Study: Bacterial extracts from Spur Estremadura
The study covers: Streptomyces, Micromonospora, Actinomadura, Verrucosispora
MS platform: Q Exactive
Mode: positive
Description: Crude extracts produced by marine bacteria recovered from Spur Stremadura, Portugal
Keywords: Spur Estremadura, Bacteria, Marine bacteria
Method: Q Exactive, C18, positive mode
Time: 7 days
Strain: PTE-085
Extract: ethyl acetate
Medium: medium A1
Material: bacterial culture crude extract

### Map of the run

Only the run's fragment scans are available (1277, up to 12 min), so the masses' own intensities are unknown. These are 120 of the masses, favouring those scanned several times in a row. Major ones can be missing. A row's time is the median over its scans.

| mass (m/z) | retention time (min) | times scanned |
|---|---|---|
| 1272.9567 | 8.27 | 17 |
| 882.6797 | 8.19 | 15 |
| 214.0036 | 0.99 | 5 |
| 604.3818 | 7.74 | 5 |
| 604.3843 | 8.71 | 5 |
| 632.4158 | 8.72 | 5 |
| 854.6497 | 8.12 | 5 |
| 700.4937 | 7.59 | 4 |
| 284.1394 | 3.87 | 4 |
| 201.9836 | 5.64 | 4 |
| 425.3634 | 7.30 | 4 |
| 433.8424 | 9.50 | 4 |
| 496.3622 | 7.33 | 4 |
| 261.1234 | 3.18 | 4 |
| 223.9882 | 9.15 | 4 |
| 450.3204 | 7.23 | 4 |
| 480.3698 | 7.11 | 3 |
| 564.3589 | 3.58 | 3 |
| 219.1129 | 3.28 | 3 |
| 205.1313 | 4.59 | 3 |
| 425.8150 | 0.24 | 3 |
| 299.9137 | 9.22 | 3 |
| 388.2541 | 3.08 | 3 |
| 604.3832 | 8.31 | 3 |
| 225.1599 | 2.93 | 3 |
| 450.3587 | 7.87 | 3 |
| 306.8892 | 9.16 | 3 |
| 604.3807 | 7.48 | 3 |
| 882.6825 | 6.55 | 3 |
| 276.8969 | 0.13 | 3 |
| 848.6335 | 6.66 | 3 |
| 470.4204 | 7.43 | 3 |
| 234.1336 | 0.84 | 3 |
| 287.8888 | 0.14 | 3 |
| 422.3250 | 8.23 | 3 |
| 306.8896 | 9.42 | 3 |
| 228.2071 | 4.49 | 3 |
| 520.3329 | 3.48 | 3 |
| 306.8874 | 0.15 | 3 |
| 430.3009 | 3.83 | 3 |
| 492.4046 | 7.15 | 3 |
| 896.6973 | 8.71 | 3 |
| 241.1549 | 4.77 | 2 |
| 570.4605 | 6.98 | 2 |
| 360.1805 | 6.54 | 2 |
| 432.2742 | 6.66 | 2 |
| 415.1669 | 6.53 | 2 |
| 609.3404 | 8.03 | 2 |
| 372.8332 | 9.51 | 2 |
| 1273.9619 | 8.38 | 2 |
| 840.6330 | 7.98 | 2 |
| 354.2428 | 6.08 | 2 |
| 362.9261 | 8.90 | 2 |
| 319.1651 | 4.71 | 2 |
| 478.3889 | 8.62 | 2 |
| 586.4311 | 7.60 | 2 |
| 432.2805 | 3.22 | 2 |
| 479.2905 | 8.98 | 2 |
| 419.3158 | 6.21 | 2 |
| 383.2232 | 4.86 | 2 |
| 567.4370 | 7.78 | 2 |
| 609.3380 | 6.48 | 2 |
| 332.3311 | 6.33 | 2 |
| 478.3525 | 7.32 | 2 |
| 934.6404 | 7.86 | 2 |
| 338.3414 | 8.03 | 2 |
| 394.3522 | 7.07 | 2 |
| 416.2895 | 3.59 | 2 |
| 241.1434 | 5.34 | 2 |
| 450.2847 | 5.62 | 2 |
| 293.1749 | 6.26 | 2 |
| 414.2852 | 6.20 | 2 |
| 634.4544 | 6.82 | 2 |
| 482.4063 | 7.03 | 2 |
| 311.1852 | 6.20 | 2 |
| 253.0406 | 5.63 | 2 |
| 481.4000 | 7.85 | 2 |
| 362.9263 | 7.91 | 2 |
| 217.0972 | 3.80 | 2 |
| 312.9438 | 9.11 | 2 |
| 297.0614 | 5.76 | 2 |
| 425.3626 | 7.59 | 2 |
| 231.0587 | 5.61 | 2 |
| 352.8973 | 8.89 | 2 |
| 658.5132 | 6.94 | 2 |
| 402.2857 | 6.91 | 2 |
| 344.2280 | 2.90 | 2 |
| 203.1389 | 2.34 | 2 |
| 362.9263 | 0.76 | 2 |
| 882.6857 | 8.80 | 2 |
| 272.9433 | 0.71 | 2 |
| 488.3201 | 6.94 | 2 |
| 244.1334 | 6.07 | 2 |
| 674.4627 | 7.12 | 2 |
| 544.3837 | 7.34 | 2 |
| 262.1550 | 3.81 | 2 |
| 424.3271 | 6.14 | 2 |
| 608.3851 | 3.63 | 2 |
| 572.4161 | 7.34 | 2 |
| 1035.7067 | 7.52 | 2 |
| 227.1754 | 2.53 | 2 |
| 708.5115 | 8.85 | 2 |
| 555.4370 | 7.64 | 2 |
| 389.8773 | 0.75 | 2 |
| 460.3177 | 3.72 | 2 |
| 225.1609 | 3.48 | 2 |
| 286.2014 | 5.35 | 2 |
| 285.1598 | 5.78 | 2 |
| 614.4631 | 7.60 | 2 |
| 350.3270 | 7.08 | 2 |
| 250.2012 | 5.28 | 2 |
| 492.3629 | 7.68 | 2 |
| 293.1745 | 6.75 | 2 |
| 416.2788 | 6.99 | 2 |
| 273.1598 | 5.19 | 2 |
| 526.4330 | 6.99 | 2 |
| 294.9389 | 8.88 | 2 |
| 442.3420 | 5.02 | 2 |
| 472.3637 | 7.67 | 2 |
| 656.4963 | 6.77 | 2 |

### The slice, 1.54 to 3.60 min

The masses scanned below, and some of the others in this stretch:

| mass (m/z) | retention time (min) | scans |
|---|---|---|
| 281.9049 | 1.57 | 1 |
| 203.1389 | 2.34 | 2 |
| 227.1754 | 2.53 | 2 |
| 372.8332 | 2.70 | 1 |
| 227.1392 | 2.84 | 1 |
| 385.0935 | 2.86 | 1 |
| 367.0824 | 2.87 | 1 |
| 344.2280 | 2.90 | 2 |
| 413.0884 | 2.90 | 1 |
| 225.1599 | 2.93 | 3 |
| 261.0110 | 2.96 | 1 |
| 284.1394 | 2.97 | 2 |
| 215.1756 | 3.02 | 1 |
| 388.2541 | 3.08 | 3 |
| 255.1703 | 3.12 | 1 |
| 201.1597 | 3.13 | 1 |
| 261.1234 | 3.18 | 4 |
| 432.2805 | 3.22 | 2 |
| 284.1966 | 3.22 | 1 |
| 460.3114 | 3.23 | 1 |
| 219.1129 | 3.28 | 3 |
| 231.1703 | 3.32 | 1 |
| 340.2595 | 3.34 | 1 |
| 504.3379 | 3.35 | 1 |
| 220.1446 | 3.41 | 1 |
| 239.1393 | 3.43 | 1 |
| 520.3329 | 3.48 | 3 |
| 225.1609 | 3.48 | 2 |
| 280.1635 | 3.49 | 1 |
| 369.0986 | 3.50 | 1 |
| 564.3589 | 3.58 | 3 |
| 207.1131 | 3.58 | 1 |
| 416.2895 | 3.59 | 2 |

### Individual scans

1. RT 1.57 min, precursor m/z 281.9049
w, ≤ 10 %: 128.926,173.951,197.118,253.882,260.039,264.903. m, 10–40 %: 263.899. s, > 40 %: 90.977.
Reads as inorganic or metal-containing ion. Estimated probability 0.80.

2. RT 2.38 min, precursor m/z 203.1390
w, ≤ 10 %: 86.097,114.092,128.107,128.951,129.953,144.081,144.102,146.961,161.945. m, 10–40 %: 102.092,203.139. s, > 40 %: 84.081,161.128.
C9H19N2O3+; most likely C9H18N2O3 as [M+H]+. No structure assigned. Estimated probability 0.91.
Chance of each structure for C9H18N2O3 [M+H]+:
- 0.21 CC(=O)NCCCCCN(O)C(C)=O (in silico)
- 0.79 something else
Peak assignments:
- m/z 84.081 C5H10N+
- m/z 102.092 C5H12NO+
- m/z 114.092 C6H12NO+ (loss of C3H7NO2)
- m/z 161.128 C7H17N2O2+ (loss of C2H2O)
- m/z 203.139 C9H19N2O3+ precursor

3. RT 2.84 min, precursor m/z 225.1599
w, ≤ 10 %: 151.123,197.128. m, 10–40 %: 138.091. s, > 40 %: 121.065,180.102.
Composition C12H21N2O2+; not identified further. Estimated probability 1.00.
Chance of each structure for C12H17NO2 [M+NH4]+:
- 0.20 C4 0 N-Acyl Tyramine, CCCC(=O)NCCc1ccc(O)cc1
- 0.80 something else
Peak assignments:
- m/z 121.065 C8H9O+
- m/z 138.091 C8H12NO+ (loss of C4H9NO)
- m/z 180.102 C10H14NO2+ (loss of C2H7N)
- m/z 197.128 C10H17N2O2+ (loss of C2H4)

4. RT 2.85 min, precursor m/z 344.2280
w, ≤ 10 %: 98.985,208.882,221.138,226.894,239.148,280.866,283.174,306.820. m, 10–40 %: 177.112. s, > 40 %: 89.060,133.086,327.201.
[M+NH4]+ of C14H30O8: heptaethylene glycol, OCCOCCOCCOCCOCCOCCOCCO. Estimated probability 0.95.
Chance of each structure for C14H30O8 [M+NH4]+:
- 0.95 heptaethylene glycol, OCCOCCOCCOCCOCCOCCOCCO
- 0.05 something else
Peak assignments:
- m/z 89.060 C4H9O2+ (piece *CCOCCO)
- m/z 133.086 C6H13O3+ (piece *CCOCCOCCO)
- m/z 177.112 C8H17O4+ (piece *CCOCCOCCOCCO)
- m/z 327.201 C14H31O8+ (loss of NH3)

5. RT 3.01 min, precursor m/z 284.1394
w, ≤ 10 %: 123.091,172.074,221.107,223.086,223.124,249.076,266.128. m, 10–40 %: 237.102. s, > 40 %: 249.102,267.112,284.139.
C16H18N3O2+; most likely C16H17N3O2 as [M+H]+. No structure assigned. Estimated probability 0.94.
Peak assignments:
- m/z 221.107 C15H13N2+ (loss of CH5NO2)
- m/z 223.086 C14H11N2O+ (loss of C2H7NO)
- m/z 223.124 C15H15N2+ (loss of CH3NO2)
- m/z 237.102 C15H13N2O+ (loss of CH5NO)
- m/z 249.102 C16H13N2O+ (loss of H2O + NH3)
- m/z 266.128 C16H16N3O+ (loss of H2O)
- m/z 267.112 C16H15N2O2+ (loss of NH3)
- m/z 284.139 C16H18N3O2+ precursor

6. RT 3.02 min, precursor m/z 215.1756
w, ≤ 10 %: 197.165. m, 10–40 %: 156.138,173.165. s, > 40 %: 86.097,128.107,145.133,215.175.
C11H23N2O2+; most likely C11H22N2O2 as [M+H]+. No structure assigned. Estimated probability 0.99. Likely class: Carboxylic acids and derivatives.
Chance of each structure for C11H22N2O2 [M+H]+:
- 0.20 CCCC(=O)NCCCCCNC(C)=O (in silico)
- 0.80 something else
Peak assignments:
- m/z 86.097 C5H12N+
- m/z 128.107 C7H14NO+ (loss of C4H9NO)
- m/z 145.133 C7H17N2O+ (loss of C4H6O)
- m/z 156.138 C9H18NO+ (loss of C2H5NO)
- m/z 173.165 C9H21N2O+ (loss of C2H2O)
- m/z 197.165 C11H21N2O+ (loss of H2O)
- m/z 215.175 C11H23N2O2+ precursor

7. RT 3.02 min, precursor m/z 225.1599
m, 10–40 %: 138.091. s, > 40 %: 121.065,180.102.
Composition C12H21N2O2+; not identified further. Estimated probability 1.00.
Chance of each structure for C12H17NO2 [M+NH4]+:
- 0.20 C4 0 N-Acyl Tyramine, CCCC(=O)NCCc1ccc(O)cc1
- 0.80 something else
Peak assignments:
- m/z 121.065 C8H9O+
- m/z 138.091 C8H12NO+ (loss of C4H9NO)
- m/z 180.102 C10H14NO2+ (loss of C2H7N)

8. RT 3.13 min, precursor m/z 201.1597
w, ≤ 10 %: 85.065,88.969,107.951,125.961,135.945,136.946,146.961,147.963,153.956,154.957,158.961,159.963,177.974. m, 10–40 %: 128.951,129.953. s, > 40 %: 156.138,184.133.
C10H21N2O2+; most likely C10H20N2O2 as [M+H]+. No structure assigned. Estimated probability 0.94.
Chance of each structure for C10H20N2O2 [M+H]+:
- 0.09 2-(2,2-dimethylpropanoylamino)-3-methylbutanamide, CC(C)C(NC(=O)C(C)(C)C)C(N)=O
- 0.04 3-methyl-2-(pentanoylamino)butanamide, CCCCC(=O)NC(C(N)=O)C(C)C
- 0.87 something else
Peak assignments:
- m/z 85.065 C5H9O+
- m/z 156.138 C9H18NO+ (loss of CH3NO)
- m/z 184.133 C10H18NO2+ (loss of NH3)

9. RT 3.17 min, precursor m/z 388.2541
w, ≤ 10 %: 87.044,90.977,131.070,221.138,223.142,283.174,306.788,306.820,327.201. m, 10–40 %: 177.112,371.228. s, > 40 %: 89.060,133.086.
[M+NH4]+ of C16H34O9: Octaethylene glycol, OCCOCCOCCOCCOCCOCCOCCOCCO. Estimated probability 0.91.
Chance of each structure for C16H34O9 [M+NH4]+:
- 0.91 Octaethylene glycol, OCCOCCOCCOCCOCCOCCOCCOCCO
- 0.09 something else
Peak assignments:
- m/z 89.060 C4H9O2+ (piece *CCOCCO)
- m/z 133.086 C6H13O3+ (piece *CCOCCOCCO)
- m/z 177.112 C8H17O4+ (piece *CCOCCOCCOCCO)
- m/z 371.228 C16H35O9+ (loss of NH3)

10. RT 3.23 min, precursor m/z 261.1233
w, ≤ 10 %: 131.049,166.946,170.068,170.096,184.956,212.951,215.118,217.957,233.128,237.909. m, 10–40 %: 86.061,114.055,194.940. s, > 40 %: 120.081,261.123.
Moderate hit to cyclo(Phe-4-Hyp), O=C1NC(Cc2ccccc2)C(=O)N2CC(O)CC12; C14H16N2O3 as [M+H]+. The formula is firmer than the structure. The spectrum does not separate it from cyclo(-L-Phe-D-6-Hyp) (O=C1C(Cc2ccccc2)NC(=O)C2(O)CCCN12).
Peak assignments:
- m/z 114.055 C5H8NO2+
- m/z 120.081 C8H10N+
- m/z 131.049 C9H7O+
- m/z 215.118 C13H15N2O+ (loss of CH2O2)
- m/z 233.128 C13H17N2O2+ (loss of CO)
- m/z 261.123 C14H17N2O3+ precursor

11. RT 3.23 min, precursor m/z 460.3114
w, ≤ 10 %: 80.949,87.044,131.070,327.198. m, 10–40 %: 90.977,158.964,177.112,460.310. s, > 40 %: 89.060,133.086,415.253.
C20H46NO10+; most likely C20H42O10 as [M+NH4]+. No structure assigned. Estimated probability 0.88.
Chance of each structure for C20H42O10 [M+NH4]+:
- 0.33 PEG-10EO, CCOCCOCCOCCOCCOCCOCCOCCOCCOCCO
- 0.67 something else
Peak assignments:
- m/z 87.044 C4H7O2+
- m/z 89.060 C4H9O2+
- m/z 131.070 C6H11O3+
- m/z 133.086 C6H13O3+
- m/z 177.112 C8H17O4+
- m/z 415.253 C18H39O10+ (loss of C2H7N)
- m/z 460.310 C20H46NO10+ precursor

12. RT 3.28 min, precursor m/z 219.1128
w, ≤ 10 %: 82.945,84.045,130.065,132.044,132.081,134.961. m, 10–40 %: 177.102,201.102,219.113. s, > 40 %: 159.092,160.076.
C12H15N2O2+; most likely C12H14N2O2 as [M+H]+. No structure assigned. Estimated probability 1.00. Likely class: Indoles and derivatives.
Chance of each structure for C12H14N2O2 [M+H]+:
- 0.11 N-Acetylserotonin, CC(=O)NCCc1c[nH]c2ccc(O)cc12
- 0.03 3a-acetoxyl-1,2,3,3a,8,8a-hexahydropyrrolo-[2,3-b]indol, CC(=O)OC12CCNC1Nc1ccccc12
- 0.86 something else
Peak assignments:
- m/z 132.081 C9H10N+ (loss of C3H5NO2)
- m/z 159.092 C10H11N2+ (loss of C2H4O2)
- m/z 160.076 C10H10NO+ (loss of C2H5NO)
- m/z 177.102 C10H13N2O+ (loss of C2H2O)
- m/z 201.102 C12H13N2O+ (loss of H2O)
- m/z 219.113 C12H15N2O2+ precursor

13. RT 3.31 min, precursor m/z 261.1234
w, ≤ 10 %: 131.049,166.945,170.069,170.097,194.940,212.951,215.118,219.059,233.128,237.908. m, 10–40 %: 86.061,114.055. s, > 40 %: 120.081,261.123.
C14H16N2O3, [M+H]+: cyclo(Phe-4-Hyp) or an isomer (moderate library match). O=C1NC(Cc2ccccc2)C(=O)N2CC(O)CC12 Ambiguous: cyclo(-L-Phe-D-6-Hyp) (O=C1C(Cc2ccccc2)NC(=O)C2(O)CCCN12) fits too.
Peak assignments:
- m/z 114.055 C5H8NO2+
- m/z 120.081 C8H10N+
- m/z 131.049 C9H7O+
- m/z 215.118 C13H15N2O+ (loss of CH2O2)
- m/z 233.128 C13H17N2O2+ (loss of CO)
- m/z 261.123 C14H17N2O3+ precursor

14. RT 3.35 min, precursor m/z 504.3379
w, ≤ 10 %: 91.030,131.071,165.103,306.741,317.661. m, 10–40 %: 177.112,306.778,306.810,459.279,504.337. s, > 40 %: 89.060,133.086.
[M+NH4]+ of C22H46O11; best candidate, uncertain: CCOCCOCCOCCOCCOCCOCCOCCOCCOCCOCCO. Estimated probability 0.62.
Chance of each structure for C22H46O11 [M+NH4]+:
- 0.62 CCOCCOCCOCCOCCOCCOCCOCCOCCOCCOCCO
- 0.03 OCCOCCOCCOCCOCCCCOCCOCCOCCOCCOCCO
- 0.35 something else
Peak assignments:
- m/z 89.060 C4H9O2+
- m/z 131.071 C6H11O3+
- m/z 133.086 C6H13O3+
- m/z 177.112 C8H17O4+
- m/z 459.279 C20H43O11+ (loss of C2H7N)
- m/z 504.337 C22H50NO11+ precursor

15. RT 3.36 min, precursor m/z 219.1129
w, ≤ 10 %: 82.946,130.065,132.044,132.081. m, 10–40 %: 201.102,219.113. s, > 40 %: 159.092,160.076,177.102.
C12H15N2O2+; most likely C12H14N2O2 as [M+H]+. No structure assigned. Estimated probability 1.00.
Chance of each structure for C12H14N2O2 [M+H]+:
- 0.11 N-Acetylserotonin, CC(=O)NCCc1c[nH]c2ccc(O)cc12
- 0.03 3a-acetoxyl-1,2,3,3a,8,8a-hexahydropyrrolo-[2,3-b]indol, CC(=O)OC12CCNC1Nc1ccccc12
- 0.86 something else
Peak assignments:
- m/z 132.081 C9H10N+ (loss of C3H5NO2)
- m/z 159.092 C10H11N2+ (loss of C2H4O2)
- m/z 160.076 C10H10NO+ (loss of C2H5NO)
- m/z 177.102 C10H13N2O+ (loss of C2H2O)
- m/z 201.102 C12H13N2O+ (loss of H2O)
- m/z 219.113 C12H15N2O2+ precursor

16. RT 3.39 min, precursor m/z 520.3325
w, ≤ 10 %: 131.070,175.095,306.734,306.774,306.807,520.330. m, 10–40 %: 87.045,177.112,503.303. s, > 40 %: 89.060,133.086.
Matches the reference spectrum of undecaethylene glycol. Formula C22H46O12, ion [M+NH4]+, structure OCCOCCOCCOCCOCCOCCOCCOCCOCCOCCOCCO. Stereochemistry is not determined.
Peak assignments:
- m/z 87.045 C4H7O2+
- m/z 89.060 C4H9O2+ (piece *CCOCCO)
- m/z 131.070 C6H11O3+
- m/z 133.086 C6H13O3+ (piece *CCOCCOCCO)
- m/z 175.095 C8H15O4+
- m/z 177.112 C8H17O4+ (piece *CCOCCOCCOCCO)
- m/z 503.303 C22H47O12+ (loss of NH3)
- m/z 520.330 C22H50NO12+ precursor

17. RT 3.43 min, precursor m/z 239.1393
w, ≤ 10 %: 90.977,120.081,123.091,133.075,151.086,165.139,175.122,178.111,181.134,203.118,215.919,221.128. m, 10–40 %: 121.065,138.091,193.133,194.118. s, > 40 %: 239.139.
C12H19N2O3+; most likely C12H18N2O3 as [M+H]+. No structure assigned. Estimated probability 0.87.
Peak assignments:
- m/z 121.065 C8H9O+
- m/z 123.091 C7H11N2+
- m/z 138.091 C8H12NO+
- m/z 151.086 C8H11N2O+ (loss of C4H8O2)
- m/z 165.139 C10H17N2+ (loss of C2H2O3)
- m/z 175.122 C11H15N2+ (loss of CH2O2 + H2O)
- m/z 193.133 C11H17N2O+ (loss of CH2O2)
- m/z 194.118 C11H16NO2+ (loss of CH3NO)
- m/z 203.118 C12H15N2O+ (loss of 2 H2O)
- m/z 221.128 C12H17N2O2+ (loss of H2O)
- m/z 239.139 C12H19N2O3+ precursor

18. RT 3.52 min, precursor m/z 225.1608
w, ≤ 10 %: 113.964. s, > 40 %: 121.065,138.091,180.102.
Composition C12H21N2O2+; not identified further. Estimated probability 1.00.
Peak assignments:
- m/z 121.065 C8H9O+
- m/z 138.091 C8H12NO+ (loss of C4H9NO)
- m/z 180.102 C10H14NO2+ (loss of C2H7N)

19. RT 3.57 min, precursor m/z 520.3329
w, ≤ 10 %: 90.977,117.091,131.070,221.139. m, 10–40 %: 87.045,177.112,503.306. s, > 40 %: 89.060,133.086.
Neutral formula C22H46O12 ([M+NH4]+); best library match undecaethylene glycol, SMILES OCCOCCOCCOCCOCCOCCOCCOCCOCCOCCOCCO.
Peak assignments:
- m/z 87.045 C4H7O2+
- m/z 89.060 C4H9O2+ (piece *CCOCCO)
- m/z 131.070 C6H11O3+
- m/z 133.086 C6H13O3+ (piece *CCOCCOCCO)
- m/z 177.112 C8H17O4+ (piece *CCOCCOCCOCCO)
- m/z 221.139 C10H21O5+ (piece *CCOCCOCCOCCOCCO)
- m/z 503.306 C22H47O12+ (loss of NH3)

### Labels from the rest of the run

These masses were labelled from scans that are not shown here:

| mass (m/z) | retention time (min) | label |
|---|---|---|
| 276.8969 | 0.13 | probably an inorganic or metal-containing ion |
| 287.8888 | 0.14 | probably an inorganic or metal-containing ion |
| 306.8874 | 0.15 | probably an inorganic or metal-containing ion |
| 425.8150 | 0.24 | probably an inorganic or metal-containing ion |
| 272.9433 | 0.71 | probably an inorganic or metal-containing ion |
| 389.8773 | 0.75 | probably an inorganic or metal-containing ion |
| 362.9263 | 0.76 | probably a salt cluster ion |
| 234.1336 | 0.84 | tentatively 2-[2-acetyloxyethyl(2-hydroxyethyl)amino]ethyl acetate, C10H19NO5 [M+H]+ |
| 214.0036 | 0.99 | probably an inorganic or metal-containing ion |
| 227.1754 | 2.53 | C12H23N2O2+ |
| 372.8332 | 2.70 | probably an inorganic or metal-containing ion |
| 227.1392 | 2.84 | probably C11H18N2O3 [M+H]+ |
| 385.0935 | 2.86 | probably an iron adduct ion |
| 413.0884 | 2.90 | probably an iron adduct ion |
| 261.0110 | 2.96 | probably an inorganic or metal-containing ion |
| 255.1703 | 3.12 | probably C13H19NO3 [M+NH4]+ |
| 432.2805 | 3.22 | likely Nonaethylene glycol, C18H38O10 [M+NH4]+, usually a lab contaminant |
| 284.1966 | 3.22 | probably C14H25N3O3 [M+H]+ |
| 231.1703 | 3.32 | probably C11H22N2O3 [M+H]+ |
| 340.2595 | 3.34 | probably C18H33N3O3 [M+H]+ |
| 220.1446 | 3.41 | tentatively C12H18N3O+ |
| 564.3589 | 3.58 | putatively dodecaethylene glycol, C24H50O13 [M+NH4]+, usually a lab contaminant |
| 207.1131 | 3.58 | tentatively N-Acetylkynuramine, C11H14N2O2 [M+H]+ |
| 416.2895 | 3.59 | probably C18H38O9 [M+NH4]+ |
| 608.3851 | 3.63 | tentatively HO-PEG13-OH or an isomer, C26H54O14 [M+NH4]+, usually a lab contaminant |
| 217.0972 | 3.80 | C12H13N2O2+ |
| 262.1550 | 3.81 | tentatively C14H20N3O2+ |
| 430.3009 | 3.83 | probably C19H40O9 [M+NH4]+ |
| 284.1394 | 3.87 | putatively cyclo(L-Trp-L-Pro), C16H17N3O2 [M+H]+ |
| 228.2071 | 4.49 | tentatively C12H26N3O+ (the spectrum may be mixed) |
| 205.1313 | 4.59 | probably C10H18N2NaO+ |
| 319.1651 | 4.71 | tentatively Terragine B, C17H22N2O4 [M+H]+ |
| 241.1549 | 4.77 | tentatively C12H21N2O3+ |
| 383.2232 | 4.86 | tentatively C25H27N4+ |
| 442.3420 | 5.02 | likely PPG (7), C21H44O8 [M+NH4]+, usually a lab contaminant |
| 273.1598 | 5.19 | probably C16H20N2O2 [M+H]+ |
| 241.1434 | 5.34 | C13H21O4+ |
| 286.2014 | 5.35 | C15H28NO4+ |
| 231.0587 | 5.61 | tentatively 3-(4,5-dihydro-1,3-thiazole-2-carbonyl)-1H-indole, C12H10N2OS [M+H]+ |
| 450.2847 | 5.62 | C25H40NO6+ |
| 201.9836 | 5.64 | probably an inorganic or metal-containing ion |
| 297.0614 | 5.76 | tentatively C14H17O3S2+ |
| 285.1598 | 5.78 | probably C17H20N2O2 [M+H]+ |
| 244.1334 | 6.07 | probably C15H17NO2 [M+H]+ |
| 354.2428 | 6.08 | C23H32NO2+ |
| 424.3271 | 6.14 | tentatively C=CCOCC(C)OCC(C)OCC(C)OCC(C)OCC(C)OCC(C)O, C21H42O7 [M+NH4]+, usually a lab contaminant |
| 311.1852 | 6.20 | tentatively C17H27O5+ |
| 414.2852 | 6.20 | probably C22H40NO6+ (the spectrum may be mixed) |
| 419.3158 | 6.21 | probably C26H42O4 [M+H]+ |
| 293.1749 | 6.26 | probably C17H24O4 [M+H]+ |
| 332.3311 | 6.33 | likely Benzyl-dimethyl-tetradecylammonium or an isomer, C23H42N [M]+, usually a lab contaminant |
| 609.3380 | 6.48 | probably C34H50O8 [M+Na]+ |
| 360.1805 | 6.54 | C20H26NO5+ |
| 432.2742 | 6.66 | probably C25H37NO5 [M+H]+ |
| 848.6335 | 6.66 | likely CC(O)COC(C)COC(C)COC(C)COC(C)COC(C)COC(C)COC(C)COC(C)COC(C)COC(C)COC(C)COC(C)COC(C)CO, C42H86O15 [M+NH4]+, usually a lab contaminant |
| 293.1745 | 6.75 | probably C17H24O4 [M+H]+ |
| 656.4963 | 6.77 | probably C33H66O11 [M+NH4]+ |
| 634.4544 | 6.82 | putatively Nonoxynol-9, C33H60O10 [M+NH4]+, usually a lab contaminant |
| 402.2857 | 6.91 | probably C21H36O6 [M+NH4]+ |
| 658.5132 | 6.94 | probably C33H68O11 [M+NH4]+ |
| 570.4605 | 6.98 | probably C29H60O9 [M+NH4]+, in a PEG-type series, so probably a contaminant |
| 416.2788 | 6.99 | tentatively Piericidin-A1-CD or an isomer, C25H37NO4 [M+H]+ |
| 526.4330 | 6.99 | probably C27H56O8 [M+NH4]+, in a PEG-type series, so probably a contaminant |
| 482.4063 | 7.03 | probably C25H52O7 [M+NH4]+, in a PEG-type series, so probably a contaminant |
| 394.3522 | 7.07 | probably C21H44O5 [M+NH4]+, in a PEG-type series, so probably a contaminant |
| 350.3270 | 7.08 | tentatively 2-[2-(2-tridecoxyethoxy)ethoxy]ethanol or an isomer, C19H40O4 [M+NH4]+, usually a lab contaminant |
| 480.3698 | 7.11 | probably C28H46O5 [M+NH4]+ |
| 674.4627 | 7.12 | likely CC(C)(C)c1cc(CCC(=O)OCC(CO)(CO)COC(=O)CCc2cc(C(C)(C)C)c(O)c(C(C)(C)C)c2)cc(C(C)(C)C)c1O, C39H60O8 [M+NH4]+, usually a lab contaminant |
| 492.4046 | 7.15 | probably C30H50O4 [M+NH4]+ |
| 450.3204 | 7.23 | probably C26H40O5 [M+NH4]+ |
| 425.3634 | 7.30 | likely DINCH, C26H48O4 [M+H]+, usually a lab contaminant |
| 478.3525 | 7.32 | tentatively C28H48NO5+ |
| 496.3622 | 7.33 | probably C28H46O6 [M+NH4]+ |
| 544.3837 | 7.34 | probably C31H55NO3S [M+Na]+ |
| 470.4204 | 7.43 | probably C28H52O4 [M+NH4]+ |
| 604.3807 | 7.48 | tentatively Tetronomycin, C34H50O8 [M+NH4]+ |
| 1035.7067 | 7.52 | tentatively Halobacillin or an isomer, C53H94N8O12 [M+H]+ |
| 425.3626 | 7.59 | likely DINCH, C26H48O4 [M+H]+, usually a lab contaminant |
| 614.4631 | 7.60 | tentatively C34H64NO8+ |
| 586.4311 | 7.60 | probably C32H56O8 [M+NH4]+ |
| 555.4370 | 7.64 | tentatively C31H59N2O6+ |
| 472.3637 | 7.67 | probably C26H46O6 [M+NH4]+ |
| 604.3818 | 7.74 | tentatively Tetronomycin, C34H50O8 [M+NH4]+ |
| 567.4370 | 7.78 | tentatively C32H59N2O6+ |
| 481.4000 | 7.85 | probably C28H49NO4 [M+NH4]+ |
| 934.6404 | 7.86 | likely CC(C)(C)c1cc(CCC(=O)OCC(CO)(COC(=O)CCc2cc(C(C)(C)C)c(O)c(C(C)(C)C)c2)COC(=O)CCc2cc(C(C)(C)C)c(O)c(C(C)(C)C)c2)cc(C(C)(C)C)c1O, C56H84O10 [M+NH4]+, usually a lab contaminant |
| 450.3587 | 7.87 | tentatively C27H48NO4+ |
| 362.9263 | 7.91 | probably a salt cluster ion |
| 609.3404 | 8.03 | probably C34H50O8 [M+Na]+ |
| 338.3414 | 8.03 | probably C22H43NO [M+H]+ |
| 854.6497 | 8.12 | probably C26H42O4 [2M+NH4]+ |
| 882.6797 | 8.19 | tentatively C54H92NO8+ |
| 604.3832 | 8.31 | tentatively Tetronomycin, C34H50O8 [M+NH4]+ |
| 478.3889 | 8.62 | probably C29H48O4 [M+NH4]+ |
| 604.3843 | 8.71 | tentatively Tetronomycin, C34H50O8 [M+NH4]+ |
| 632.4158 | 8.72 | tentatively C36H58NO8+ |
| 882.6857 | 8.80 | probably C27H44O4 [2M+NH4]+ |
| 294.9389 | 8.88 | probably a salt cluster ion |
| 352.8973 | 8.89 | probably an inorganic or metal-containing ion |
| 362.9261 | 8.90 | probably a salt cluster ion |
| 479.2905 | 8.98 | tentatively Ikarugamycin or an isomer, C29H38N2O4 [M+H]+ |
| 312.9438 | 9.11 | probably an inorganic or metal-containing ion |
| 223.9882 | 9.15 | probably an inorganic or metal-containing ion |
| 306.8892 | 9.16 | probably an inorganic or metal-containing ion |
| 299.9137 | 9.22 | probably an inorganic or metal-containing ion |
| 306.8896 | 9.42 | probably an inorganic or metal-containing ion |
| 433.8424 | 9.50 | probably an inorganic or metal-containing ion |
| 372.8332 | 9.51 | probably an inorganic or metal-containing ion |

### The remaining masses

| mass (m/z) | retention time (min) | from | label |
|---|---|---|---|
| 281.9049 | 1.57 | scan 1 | probably an inorganic or metal-containing ion |
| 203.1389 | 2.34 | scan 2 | probably C9H18N2O3 [M+H]+ |
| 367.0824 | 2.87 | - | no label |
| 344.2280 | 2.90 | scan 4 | heptaethylene glycol, C14H30O8 [M+NH4]+, usually a lab contaminant |
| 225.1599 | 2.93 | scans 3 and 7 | C12H21N2O2+ |
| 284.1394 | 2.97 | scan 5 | probably C16H17N3O2 [M+H]+ |
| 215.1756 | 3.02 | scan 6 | probably C11H22N2O2 [M+H]+ |
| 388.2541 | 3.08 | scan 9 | Octaethylene glycol, C16H34O9 [M+NH4]+, usually a lab contaminant |
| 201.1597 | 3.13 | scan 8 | probably C10H20N2O2 [M+H]+ |
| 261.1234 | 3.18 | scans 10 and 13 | tentatively cyclo(Phe-4-Hyp) or an isomer, C14H16N2O3 [M+H]+ |
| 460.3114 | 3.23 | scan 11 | probably C20H42O10 [M+NH4]+ |
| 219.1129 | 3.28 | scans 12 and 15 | probably C12H14N2O2 [M+H]+ |
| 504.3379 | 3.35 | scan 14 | tentatively CCOCCOCCOCCOCCOCCOCCOCCOCCOCCOCCO, C22H46O11 [M+NH4]+, usually a lab contaminant |
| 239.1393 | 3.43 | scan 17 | probably C12H18N2O3 [M+H]+ |
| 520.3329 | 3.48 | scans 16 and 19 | putatively undecaethylene glycol, C22H46O12 [M+NH4]+, usually a lab contaminant |
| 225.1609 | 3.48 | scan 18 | C12H21N2O2+ |
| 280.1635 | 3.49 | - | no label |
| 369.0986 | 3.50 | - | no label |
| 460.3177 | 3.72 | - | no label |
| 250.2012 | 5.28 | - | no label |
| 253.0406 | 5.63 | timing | probably [M+Na]+ of the molecule that gives 231.0587 (C12H10N2OS) |
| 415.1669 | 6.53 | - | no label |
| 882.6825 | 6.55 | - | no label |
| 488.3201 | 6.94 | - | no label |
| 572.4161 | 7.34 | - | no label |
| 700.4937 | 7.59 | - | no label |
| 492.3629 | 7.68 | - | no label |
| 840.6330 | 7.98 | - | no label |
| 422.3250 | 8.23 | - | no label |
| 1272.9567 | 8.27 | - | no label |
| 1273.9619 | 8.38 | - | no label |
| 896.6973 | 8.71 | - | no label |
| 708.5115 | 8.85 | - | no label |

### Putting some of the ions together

- At 5.61 min, 2 masses probably come from one molecule, tentatively 3-(4,5-dihydro-1,3-thiazole-2-carbonyl)-1H-indole (C12H10N2OS): 231.0587 [M+H]+ and 253.0406 [M+Na]+.